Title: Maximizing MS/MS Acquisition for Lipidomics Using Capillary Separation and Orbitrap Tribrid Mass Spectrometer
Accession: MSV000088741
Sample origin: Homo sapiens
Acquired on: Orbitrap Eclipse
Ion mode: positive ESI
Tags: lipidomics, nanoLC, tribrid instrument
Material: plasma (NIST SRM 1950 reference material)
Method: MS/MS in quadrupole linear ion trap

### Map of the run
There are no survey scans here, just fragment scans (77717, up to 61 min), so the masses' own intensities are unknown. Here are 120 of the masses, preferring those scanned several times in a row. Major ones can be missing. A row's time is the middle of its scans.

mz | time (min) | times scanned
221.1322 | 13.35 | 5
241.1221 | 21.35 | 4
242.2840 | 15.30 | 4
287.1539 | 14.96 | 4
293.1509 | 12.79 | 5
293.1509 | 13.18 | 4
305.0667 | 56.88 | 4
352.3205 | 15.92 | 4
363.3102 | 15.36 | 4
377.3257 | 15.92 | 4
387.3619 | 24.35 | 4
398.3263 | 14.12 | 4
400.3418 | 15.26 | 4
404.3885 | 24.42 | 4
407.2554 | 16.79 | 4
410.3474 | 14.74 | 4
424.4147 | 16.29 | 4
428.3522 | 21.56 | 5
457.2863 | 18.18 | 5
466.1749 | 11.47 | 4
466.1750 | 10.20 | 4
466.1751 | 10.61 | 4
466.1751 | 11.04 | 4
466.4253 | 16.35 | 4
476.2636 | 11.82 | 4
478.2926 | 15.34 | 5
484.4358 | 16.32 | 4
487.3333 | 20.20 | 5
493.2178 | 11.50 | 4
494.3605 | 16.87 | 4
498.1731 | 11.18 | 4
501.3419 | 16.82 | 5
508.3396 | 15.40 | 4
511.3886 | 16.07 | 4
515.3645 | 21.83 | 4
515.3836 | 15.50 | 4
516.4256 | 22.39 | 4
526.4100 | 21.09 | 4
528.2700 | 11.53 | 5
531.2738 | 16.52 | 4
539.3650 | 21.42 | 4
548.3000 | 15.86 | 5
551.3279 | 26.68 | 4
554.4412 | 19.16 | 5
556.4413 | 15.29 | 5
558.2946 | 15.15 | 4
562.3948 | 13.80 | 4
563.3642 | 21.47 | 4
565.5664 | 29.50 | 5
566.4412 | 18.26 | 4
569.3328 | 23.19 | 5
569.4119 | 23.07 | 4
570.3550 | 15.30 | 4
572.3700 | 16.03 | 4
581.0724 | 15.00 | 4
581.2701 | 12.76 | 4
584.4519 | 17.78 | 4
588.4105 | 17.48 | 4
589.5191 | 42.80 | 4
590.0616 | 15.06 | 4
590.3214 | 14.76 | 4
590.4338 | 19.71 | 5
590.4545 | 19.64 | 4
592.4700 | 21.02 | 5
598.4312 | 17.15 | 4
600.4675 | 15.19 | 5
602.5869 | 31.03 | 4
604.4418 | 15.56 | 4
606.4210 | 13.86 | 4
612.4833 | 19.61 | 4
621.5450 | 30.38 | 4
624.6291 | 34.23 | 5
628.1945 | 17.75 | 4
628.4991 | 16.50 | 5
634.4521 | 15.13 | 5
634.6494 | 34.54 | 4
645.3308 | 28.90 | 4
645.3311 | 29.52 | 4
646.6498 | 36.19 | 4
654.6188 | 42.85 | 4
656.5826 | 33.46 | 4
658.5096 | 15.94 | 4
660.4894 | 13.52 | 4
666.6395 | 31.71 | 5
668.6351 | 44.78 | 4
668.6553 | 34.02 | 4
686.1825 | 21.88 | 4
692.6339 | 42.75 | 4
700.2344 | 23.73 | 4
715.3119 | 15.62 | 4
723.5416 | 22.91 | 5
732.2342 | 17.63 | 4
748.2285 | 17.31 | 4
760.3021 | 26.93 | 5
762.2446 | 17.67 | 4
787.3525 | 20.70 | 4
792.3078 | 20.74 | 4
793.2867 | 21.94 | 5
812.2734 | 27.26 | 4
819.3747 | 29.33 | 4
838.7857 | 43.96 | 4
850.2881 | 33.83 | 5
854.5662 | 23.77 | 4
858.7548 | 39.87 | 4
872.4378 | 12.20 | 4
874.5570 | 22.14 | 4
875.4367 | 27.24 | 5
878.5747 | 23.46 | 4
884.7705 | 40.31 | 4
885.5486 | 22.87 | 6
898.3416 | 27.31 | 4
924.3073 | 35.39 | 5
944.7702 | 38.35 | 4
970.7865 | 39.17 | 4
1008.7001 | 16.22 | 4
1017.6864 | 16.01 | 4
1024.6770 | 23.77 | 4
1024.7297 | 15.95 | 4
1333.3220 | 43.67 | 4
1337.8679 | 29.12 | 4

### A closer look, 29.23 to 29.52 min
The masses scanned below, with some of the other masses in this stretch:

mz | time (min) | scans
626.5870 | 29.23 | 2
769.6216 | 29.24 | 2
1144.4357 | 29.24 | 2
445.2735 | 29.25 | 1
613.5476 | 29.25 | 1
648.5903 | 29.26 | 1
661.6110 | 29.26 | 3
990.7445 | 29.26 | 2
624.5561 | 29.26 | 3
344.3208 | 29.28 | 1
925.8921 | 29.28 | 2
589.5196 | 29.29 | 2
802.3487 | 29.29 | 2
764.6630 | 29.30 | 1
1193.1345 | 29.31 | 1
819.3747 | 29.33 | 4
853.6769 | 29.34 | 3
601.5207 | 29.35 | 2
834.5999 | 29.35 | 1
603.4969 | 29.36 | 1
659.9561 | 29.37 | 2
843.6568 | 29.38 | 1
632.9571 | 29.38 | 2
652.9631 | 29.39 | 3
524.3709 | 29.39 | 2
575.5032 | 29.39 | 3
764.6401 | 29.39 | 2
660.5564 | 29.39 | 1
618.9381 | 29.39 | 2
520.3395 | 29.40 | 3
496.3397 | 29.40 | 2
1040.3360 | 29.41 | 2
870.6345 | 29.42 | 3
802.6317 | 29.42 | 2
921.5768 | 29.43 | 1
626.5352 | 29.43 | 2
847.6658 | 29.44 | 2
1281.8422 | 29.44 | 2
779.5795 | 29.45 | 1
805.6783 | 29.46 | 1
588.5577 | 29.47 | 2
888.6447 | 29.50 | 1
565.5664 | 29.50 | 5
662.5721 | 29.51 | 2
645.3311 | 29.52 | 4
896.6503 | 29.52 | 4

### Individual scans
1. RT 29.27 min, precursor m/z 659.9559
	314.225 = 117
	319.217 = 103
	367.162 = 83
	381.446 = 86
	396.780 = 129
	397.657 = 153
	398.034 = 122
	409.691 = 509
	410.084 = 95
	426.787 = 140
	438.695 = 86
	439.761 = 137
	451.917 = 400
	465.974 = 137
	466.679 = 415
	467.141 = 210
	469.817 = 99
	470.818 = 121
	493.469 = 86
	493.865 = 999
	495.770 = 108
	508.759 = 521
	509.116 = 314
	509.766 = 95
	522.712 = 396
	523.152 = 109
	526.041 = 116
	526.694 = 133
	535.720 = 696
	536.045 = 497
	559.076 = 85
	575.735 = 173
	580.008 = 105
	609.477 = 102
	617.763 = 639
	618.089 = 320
Likely inorganic or metal-containing ion.

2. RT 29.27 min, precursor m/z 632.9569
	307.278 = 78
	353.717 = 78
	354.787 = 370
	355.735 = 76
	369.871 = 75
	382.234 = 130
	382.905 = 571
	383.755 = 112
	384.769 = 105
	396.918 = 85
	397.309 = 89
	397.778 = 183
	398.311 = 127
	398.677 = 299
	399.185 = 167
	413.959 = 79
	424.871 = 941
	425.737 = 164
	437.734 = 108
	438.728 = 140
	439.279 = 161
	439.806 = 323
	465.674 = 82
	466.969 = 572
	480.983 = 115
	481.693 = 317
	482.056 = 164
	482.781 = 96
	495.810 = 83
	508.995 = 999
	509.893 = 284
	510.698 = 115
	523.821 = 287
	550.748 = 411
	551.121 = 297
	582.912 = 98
Likely inorganic or metal-containing ion.

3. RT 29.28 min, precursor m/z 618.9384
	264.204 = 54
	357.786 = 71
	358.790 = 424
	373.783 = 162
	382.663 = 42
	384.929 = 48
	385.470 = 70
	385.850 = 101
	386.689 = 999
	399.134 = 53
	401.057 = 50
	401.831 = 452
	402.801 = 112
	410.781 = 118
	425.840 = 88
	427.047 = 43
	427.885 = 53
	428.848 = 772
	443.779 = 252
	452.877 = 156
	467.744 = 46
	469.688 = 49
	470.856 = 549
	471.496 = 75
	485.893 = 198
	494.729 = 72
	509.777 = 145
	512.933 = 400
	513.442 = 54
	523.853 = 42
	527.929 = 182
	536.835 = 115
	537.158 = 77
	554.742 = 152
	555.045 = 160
Likely inorganic or metal-containing ion.

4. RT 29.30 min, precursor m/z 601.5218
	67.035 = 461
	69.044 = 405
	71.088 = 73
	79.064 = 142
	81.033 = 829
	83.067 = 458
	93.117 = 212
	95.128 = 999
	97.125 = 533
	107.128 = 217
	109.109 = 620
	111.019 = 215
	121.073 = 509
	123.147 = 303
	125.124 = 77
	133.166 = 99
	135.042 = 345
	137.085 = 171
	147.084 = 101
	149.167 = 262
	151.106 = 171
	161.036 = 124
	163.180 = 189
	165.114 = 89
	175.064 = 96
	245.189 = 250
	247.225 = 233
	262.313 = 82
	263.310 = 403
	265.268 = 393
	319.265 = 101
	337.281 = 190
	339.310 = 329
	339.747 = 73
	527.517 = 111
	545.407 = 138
No confident match or formula.

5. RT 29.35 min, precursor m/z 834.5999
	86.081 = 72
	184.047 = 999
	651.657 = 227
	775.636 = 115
Tentative composition C48H85NO8P+. Some main peaks are unassigned, so the spectrum may be mixed.

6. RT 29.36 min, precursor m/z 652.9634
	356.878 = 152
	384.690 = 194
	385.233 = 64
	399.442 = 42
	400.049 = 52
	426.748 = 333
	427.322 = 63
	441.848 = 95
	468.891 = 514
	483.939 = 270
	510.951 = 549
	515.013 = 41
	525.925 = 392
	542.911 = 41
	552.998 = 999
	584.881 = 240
Likely inorganic or metal-containing ion.

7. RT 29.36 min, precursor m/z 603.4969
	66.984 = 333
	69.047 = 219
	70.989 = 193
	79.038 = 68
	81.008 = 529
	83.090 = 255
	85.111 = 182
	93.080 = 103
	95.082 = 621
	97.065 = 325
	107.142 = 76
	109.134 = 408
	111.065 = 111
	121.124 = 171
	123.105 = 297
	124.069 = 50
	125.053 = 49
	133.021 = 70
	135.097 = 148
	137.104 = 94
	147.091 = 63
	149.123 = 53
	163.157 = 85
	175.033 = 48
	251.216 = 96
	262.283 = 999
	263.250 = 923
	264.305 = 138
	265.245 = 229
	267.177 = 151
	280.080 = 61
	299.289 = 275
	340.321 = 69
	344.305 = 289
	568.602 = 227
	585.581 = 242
No annotation.

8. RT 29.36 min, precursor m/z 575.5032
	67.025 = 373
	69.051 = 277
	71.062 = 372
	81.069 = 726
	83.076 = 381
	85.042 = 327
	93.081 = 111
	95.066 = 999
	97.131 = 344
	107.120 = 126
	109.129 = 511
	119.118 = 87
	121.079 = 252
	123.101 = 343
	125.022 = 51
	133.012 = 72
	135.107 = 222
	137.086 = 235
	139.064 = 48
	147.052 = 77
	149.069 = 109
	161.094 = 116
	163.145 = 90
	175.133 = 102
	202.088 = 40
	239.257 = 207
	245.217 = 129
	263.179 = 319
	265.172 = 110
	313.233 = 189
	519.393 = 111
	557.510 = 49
Tentative composition C37H67O4+.

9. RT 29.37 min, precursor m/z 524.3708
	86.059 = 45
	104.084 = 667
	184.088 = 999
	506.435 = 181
The ion is C26H55NO7P+. Class: Glycerophospholipids.
Peak formulas, by exact mass:
  m/z 86.059 C4H8NO+

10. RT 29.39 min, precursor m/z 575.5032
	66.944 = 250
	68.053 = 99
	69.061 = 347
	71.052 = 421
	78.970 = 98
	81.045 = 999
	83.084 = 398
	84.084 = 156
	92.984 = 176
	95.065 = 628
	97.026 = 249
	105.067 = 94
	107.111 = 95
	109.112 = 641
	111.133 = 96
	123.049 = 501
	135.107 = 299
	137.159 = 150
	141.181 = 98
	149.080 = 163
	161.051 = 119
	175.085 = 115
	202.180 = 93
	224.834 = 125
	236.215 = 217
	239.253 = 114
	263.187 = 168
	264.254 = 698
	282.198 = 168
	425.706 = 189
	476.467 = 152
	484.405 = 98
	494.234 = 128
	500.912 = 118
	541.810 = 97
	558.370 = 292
No confident match or formula.

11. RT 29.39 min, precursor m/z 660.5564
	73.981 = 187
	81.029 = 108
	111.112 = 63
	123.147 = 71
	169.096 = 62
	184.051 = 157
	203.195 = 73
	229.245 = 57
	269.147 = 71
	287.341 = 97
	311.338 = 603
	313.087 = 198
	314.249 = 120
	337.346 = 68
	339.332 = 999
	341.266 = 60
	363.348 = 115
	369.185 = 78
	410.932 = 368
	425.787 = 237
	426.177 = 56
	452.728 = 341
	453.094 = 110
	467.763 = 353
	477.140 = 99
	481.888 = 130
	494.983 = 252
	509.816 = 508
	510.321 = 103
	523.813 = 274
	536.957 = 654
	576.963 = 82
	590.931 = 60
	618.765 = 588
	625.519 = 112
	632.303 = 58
Tentative composition C41H74NO5+. Some main peaks are unassigned, so the spectrum may be mixed.

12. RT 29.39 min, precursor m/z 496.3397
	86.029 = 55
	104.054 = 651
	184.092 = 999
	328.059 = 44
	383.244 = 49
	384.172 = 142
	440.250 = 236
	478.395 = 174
The ion is C24H51NO7P+. A better scan would help confirm this. Some main peaks are unassigned, so the spectrum may be mixed.

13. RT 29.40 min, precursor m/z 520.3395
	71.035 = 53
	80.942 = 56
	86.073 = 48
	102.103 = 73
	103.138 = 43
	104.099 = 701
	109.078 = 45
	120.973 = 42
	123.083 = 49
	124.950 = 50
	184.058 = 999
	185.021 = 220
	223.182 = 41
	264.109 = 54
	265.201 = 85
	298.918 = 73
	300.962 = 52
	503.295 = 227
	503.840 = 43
The ion is C26H51NO7P+. A better scan would help confirm this.

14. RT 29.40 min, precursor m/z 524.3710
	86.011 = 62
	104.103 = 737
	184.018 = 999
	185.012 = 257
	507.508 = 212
The ion is C26H55NO7P+. Some main peaks are unassigned, so the spectrum may be mixed.

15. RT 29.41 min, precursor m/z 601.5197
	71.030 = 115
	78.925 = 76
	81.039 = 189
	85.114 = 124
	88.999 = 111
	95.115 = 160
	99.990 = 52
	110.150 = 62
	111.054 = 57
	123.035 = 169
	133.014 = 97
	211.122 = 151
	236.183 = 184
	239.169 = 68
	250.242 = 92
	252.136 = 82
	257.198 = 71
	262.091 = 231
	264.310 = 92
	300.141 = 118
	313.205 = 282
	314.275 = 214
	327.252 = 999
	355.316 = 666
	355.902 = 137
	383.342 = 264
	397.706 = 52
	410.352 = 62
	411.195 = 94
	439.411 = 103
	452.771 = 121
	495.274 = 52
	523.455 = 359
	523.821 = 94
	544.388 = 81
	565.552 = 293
Tentative composition C39H69O4+.

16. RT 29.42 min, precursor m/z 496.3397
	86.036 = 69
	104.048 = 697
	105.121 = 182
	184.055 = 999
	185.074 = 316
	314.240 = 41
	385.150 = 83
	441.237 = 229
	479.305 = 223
The ion is C24H51NO7P+. A better scan would help confirm this. Some main peaks are unassigned, so the spectrum may be mixed.

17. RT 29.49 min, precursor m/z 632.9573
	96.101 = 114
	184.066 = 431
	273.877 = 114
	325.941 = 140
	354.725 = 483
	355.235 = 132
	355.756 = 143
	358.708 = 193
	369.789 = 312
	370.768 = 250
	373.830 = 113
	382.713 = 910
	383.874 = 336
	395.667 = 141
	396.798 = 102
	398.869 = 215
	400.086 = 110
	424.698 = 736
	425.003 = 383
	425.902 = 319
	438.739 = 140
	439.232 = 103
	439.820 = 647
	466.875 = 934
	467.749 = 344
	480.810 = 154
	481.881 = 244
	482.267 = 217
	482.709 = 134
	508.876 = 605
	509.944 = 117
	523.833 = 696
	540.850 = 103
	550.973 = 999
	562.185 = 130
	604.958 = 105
Likely inorganic or metal-containing ion.

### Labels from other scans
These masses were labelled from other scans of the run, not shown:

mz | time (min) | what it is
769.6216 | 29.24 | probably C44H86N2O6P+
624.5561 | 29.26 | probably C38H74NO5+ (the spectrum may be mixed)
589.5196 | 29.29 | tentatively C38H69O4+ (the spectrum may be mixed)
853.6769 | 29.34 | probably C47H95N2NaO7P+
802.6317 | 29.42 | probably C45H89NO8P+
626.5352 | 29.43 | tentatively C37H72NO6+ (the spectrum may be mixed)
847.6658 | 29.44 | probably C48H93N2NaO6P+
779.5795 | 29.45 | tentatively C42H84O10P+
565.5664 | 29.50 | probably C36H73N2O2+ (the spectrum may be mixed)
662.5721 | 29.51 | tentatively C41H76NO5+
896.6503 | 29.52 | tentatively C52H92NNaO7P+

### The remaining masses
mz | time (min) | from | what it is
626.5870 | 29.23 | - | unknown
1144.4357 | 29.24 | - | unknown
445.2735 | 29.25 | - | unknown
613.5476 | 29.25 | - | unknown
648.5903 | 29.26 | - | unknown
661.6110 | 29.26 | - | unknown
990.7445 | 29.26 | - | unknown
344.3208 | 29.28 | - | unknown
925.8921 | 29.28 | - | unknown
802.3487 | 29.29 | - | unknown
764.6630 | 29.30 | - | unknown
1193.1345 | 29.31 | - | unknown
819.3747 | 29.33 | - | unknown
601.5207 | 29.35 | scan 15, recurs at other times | tentatively C39H69O4+ (perhaps background, or a peak's tail)
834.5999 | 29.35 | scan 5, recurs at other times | tentatively C48H85NO8P+ (the spectrum may be mixed) (perhaps background, or a peak's tail)
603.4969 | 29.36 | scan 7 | unknown
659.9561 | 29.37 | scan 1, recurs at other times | probably an inorganic or metal-containing ion (perhaps background, or a peak's tail)
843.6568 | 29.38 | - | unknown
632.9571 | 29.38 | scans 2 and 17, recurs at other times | probably an inorganic or metal-containing ion (perhaps background, or a peak's tail)
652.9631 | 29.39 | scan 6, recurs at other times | probably an inorganic or metal-containing ion (perhaps background, or a peak's tail)
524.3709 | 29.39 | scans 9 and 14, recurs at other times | C26H55NO7P+ (perhaps background, or a peak's tail)
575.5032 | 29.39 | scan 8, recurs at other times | tentatively C37H67O4+ (perhaps background, or a peak's tail)
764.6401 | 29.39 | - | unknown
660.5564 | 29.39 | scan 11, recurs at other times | tentatively C41H74NO5+ (the spectrum may be mixed) (perhaps background, or a peak's tail)
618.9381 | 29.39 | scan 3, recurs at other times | probably an inorganic or metal-containing ion (perhaps background, or a peak's tail)
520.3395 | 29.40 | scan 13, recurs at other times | probably C26H51NO7P+ (perhaps background, or a peak's tail)
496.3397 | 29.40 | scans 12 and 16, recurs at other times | probably C24H51NO7P+ (the spectrum may be mixed) (perhaps background, or a peak's tail)
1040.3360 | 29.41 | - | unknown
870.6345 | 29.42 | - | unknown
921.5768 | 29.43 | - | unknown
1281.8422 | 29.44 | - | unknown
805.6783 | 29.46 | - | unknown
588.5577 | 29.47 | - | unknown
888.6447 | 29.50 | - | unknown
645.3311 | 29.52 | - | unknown